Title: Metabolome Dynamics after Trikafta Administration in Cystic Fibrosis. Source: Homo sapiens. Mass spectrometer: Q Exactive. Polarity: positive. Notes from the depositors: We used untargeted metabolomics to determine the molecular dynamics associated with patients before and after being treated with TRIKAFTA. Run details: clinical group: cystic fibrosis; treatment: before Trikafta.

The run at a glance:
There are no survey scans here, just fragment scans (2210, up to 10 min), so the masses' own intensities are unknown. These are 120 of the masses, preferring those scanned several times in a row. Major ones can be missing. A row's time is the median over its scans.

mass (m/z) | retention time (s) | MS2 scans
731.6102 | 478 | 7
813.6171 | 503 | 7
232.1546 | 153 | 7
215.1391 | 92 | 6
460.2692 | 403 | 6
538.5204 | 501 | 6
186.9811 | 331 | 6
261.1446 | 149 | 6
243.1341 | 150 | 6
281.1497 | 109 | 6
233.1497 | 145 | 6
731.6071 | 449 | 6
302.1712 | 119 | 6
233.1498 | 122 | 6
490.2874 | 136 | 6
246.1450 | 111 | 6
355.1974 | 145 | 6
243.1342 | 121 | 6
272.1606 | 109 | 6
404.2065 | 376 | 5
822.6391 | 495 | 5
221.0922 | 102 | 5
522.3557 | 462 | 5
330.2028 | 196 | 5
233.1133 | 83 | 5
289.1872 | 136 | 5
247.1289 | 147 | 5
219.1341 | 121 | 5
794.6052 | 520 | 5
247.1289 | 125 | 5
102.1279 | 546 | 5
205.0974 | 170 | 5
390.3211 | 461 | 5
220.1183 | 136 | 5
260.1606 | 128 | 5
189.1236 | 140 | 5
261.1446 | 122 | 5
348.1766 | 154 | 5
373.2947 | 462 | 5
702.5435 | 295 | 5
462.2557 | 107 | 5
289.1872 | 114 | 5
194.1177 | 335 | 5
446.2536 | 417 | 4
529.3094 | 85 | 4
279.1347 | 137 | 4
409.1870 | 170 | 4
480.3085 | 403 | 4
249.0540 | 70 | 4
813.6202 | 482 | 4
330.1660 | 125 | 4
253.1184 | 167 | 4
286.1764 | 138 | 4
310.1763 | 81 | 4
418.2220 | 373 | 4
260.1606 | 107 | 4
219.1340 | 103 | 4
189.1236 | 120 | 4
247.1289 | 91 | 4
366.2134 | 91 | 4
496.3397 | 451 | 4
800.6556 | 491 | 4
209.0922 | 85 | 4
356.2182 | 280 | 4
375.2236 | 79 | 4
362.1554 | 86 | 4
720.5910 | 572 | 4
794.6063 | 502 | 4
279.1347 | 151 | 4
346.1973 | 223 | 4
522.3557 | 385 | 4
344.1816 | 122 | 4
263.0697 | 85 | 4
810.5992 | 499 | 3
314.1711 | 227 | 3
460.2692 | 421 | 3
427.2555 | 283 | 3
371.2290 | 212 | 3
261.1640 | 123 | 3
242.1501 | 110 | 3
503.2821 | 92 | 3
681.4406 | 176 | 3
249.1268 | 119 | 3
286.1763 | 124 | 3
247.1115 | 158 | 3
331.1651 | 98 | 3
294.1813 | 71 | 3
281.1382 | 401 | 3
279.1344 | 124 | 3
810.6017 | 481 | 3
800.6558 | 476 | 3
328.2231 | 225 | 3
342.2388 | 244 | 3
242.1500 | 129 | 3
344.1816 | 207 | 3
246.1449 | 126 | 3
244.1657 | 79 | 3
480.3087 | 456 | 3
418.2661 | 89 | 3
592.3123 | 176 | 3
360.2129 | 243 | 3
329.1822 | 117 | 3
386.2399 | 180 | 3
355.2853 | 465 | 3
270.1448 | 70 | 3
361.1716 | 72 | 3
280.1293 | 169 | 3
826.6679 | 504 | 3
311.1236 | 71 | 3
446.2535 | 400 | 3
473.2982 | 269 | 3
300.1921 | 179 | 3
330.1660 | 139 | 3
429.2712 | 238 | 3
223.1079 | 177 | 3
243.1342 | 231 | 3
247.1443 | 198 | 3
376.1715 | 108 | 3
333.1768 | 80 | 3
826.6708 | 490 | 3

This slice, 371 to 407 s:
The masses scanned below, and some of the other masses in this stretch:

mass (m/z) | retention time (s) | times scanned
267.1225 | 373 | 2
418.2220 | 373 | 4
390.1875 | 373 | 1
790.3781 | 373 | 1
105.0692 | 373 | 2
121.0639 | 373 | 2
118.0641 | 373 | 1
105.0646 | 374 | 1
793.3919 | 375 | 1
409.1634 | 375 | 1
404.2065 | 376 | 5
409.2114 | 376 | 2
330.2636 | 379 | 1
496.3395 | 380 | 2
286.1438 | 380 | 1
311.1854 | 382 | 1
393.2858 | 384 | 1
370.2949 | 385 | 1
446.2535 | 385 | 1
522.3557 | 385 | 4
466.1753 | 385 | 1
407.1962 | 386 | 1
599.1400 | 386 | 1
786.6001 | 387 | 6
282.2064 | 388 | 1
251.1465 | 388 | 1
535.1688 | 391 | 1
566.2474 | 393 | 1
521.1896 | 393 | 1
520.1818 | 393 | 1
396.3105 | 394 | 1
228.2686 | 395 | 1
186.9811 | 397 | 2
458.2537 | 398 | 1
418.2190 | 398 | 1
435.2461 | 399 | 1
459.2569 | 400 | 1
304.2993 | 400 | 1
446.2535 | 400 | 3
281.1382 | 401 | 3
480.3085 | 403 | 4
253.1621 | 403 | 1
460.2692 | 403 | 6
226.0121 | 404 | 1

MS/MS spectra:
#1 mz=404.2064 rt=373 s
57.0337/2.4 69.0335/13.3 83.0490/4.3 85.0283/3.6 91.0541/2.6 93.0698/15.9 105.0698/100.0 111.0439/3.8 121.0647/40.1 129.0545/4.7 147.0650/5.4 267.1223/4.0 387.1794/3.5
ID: Fragments: 121.0647 C8H9O+, 105.0698 C8H9+, 93.0698 C7H9+. Likely formula C22H26O6 ([M+NH4]+, ion C22H30NO6+). (p = 0.98).
Candidates for C22H26O6 [M+NH4]+, with the chance of each:
Cc1ccc(C2OC3COC(c4ccc(C)cc4)OC3C(C(O)CO)O2)cc1 (0.47)
Cc1ccc(C2OCC(C(O)C(O)C3COC(c4ccc(C)cc4)O3)O2)cc1 (0.09)
Cc1ccccc1C1OC2COC(c3ccccc3C)OC2C(C(O)CO)O1 (0.04)
Cc1ccc(C2OCC(C3OC(c4ccc(C)cc4)OC3C(O)CO)O2)cc1 (0.03)
not listed (0.37)

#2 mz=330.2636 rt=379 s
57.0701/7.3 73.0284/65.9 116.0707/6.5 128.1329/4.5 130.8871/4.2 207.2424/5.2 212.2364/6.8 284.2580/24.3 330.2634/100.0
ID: Peaks explained: 284.2580 C17H34NO2+, 73.0284 C3H5O2+, 57.0701 C4H9+. The ion is C18H36NO4+. (p = 0.99)

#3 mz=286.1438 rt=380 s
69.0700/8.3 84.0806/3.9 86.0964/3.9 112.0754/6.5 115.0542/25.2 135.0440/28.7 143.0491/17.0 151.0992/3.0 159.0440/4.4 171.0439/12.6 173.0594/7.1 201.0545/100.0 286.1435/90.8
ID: Peaks explained: 201.0545 C12H9O3+, 171.0439 C11H7O2+, 143.0491 C10H7O+, 135.0440 C8H7O2+, 115.0542 C9H7+, 69.0700 C5H9+. [M+H]+ of Piperine (C17H19NO3); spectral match. N1(C(=O)C=CC=Cc2ccc3c(c2)OCO3)CCCCC1

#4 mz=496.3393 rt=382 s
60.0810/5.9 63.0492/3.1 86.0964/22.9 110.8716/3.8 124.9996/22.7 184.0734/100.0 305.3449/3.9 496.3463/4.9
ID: Peaks explained: 184.0734 C5H15NO4P+, 124.9996 C2H6O4P+, 86.0964 C5H12N+. The ion is C24H51NO7P+. (p = 1.00)

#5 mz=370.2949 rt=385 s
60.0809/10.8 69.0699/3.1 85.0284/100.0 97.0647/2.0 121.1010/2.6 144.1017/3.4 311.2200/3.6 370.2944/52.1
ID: Peaks explained: 85.0284 C4H5O2+, 60.0809 C3H10N+. [M+H]+ of CAR 14:1, C21H39NO4 (rule-based lipid annotation).

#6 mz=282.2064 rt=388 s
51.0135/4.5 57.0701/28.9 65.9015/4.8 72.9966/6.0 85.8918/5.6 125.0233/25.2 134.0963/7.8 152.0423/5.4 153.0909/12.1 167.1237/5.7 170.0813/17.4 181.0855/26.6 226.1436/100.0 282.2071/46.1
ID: Assigned product ions: 226.1436 C12H20NO3+, 181.0855 C10H13O3+, 57.0701 C4H9+. Likely formula C16H27NO3 ([M+H]+, ion C16H28NO3+). (p = 0.95)

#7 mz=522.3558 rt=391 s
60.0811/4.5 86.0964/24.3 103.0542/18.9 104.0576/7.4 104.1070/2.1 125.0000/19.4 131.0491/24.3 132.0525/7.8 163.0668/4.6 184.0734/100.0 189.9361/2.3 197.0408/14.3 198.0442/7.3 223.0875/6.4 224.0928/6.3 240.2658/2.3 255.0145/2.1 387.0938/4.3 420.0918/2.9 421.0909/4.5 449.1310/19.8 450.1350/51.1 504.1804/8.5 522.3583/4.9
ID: Fragments: 184.0734 C5H15NO4P+, 131.0491 C9H7O+, 86.0964 C5H12N+. lysophosphatidylcholine; LPC 18:1; C26H52NO7P; [M+H]+.

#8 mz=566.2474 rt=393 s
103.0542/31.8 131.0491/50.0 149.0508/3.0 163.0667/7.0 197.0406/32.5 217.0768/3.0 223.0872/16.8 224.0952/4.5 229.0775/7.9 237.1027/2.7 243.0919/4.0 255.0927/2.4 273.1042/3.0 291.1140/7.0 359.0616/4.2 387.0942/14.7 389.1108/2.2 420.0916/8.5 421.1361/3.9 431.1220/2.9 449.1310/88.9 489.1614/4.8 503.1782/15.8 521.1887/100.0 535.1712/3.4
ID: Assigned product ions: 521.1887 C26H28F3N2O6+, 449.1310 C22H20F3N2O5+, 131.0491 C9H7O+, 103.0542 C8H7+. Likely formula C28H34F3N3O6 ([M+H]+, ion C28H35F3N3O6+). (p = 0.94)

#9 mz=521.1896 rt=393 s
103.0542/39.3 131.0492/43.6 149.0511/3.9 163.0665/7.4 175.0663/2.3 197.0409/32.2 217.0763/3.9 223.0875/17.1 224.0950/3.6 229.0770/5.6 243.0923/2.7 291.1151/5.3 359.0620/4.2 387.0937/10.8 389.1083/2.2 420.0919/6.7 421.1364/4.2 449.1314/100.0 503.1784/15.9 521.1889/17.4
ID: Assigned product ions: 503.1784 C26H26F3N2O5+, 449.1314 C22H20F3N2O5+, 197.0409 C10H7F2O2+, 163.0665 C9H8FN2+, 131.0492 C9H7O+, 103.0542 C8H7+. Level 2: Tezacaftor | C26H27F3N2O6 | [M+H]+ | CC(C)(CO)c1cc2cc(NC(=O)C3(c4ccc5c(c4)OC(F)(F)O5)CC3)c(F)cc2n1CC(O)CO

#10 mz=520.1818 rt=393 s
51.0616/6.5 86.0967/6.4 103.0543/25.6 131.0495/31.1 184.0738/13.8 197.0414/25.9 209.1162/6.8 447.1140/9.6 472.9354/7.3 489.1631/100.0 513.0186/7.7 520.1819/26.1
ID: By mass alone: 103.0543 C8H7+, 86.0967 C5H12N+. No confident formula. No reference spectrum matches.

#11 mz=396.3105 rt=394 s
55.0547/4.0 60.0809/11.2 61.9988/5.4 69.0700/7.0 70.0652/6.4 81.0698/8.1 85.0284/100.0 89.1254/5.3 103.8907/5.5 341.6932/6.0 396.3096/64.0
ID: Assigned product ions: 85.0284 C4H5O2+, 81.0698 C6H9+, 69.0700 C5H9+, 60.0809 C3H10N+. The ion is C23H42NO4+. (p = 1.00)

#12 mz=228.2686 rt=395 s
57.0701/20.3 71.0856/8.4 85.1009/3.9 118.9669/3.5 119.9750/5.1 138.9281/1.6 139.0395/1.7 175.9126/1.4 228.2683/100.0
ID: Assigned ions: 85.1009 C6H13+, 71.0856 C5H11+, 57.0701 C4H9+. The ion is C15H34N+. (p = 1.00)

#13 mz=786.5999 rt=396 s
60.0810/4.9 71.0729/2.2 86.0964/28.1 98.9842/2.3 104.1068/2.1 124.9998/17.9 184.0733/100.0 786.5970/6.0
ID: Fragments: 184.0733 C5H15NO4P+, 124.9998 C2H6O4P+, 86.0964 C5H12N+, 60.0810 C3H10N+. Lipid: PC 36:2 (C44H84NO8P, [M+H]+).

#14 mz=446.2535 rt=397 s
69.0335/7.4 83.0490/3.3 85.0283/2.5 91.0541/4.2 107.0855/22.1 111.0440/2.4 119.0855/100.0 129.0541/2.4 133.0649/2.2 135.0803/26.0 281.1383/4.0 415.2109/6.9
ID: Likely formula C25H32O6 ([M+NH4]+, ion C25H36NO6+). (p = 0.90).
Candidates for C25H32O6 [M+NH4]+, with the chance of each:
Cc1ccc(C2OC(C(O)CO)C3OC(c4ccc(C)c(C)c4)OC(C)C3O2)cc1C (0.13)
Cc1ccc(C2OC3COC(c4ccc(C(C)C)cc4)OC3C(C(O)CO)O2)cc1C (0.09)
Cc1ccc(C2OCC3OC(c4ccc(C(C)C)cc4)OC(C(O)CO)C3O2)cc1C (0.05)
not listed (0.73)

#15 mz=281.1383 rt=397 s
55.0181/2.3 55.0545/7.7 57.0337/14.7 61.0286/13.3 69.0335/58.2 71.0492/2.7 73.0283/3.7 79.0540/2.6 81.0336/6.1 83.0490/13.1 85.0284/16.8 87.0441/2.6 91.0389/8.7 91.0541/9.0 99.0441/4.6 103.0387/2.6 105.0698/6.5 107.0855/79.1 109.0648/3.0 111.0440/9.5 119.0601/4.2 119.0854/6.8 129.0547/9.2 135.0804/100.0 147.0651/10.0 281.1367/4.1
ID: Fragment formulas: 135.0804 C9H11O+, 107.0855 C8H11+. The ion is C15H21O5+. (p = 1.00).
Candidates for C15H22O6 [M+H-H2O]+, with the chance of each:
Cc1ccc(C2OC(CO)C(O)C(C(O)CO)O2)cc1C (0.27)
Cc1ccc(C2OCC(O)C(C(O)C(O)CO)O2)cc1C (0.09)
Cc1ccc(C2OCC(O)C(C(O)C(O)CO)O2)c(C)c1 (0.07)
not listed (0.57)

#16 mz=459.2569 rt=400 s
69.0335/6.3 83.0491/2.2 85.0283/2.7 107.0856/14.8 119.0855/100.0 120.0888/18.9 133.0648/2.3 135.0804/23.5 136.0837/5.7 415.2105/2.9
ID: By mass alone: 135.0804 C9H11O+, 119.0855 C9H11+, 107.0856 C8H11+, 69.0335 C4H5O+. No confident formula. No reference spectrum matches.

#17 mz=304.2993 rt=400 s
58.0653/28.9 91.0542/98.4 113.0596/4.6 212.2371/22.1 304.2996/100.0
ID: Peaks explained: 212.2371 C14H30N+, 91.0542 C7H7+, 58.0653 C3H8N+. Benzododecinium, CCCCCCCCCCCC[N+](C)(C)Cc1ccccc1 or a close isomer (C21H38N, [M]+). (p = 0.97)

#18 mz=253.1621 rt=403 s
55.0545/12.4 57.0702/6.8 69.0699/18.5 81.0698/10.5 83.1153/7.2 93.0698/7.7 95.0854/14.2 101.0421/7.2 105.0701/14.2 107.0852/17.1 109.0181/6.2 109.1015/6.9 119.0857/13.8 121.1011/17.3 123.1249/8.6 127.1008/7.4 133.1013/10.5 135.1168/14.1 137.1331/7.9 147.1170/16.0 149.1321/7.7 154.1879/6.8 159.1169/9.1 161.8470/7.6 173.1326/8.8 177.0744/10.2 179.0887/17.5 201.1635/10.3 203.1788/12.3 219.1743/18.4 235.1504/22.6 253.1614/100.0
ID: Fragment formulas: 235.1504 C15H23S+, 219.1743 C15H23O+, 179.0887 C11H15S+, 121.1011 C9H13+, 107.0852 C8H11+, 69.0699 C5H9+. Best ion formula, uncertain: C15H25OS+. (p = 0.80)

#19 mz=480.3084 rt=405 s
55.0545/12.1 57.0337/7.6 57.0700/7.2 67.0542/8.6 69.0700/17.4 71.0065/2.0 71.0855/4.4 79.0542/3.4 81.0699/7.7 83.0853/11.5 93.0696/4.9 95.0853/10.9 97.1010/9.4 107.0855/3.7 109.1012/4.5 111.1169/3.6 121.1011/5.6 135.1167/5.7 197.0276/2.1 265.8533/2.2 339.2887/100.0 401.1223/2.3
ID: Fragments: 339.2887 C21H39O3+, 69.0700 C5H9+, 55.0545 C4H7+. LPE 18:1, C23H46NO7P, [M+H]+; lysophosphatidylethanolamine by its class-specific fragments.

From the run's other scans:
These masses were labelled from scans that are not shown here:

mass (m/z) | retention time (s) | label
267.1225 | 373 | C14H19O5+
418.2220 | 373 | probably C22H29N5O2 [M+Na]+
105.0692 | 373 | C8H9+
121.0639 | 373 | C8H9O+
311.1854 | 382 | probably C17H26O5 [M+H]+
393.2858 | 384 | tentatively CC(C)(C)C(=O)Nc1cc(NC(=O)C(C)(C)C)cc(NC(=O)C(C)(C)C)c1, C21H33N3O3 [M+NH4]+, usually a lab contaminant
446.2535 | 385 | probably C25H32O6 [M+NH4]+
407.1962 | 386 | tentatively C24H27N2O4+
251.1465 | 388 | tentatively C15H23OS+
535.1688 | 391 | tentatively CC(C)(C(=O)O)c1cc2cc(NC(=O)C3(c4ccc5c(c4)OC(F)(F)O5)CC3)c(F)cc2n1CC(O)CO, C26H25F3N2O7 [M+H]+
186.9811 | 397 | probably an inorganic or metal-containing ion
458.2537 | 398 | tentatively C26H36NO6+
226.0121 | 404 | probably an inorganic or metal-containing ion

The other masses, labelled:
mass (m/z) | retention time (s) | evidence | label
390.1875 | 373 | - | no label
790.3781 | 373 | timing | probably [2M+NH4]+ of the molecule that gives 404.2065 (C22H26O6)
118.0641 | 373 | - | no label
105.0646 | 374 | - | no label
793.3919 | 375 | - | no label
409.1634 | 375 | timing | probably [M+Na]+ of the molecule that gives 404.2065 (C22H26O6)
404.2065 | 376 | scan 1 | probably C22H26O6 [M+NH4]+
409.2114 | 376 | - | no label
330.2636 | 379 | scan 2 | C18H36NO4+
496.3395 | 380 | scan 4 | C24H51NO7P+
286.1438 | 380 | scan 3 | putatively Piperine, C17H19NO3 [M+H]+
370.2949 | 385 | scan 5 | CAR 14:1, C21H39NO4 [M+H]+
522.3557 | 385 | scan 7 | LPC 18:1, C26H52NO7P [M+H]+
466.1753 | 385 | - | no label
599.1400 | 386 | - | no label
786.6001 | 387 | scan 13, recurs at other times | PC 36:2, C44H84NO8P [M+H]+ (perhaps background, or a peak's tail)
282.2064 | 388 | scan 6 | probably C16H27NO3 [M+H]+
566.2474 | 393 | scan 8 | probably C28H34F3N3O6 [M+H]+
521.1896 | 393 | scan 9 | putatively Tezacaftor, C26H27F3N2O6 [M+H]+
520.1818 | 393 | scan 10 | no label
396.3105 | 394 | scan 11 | C23H42NO4+
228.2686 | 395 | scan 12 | C15H34N+
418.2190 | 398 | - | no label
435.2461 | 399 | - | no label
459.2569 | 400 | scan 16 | no label
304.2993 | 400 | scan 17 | Benzododecinium or an isomer, C21H38N [M]+, usually a lab contaminant
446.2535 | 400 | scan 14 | probably C25H32O6 [M+NH4]+
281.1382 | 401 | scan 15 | C15H21O5+
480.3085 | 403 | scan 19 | LPE 18:1, C23H46NO7P [M+H]+
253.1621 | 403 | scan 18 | tentatively C15H25OS+
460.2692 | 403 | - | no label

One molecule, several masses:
- At 376 s, 3 masses probably come from one molecule, C22H26O6: 404.2065 [M+NH4]+, 409.1634 [M+Na]+ and 790.3781 [2M+NH4]+.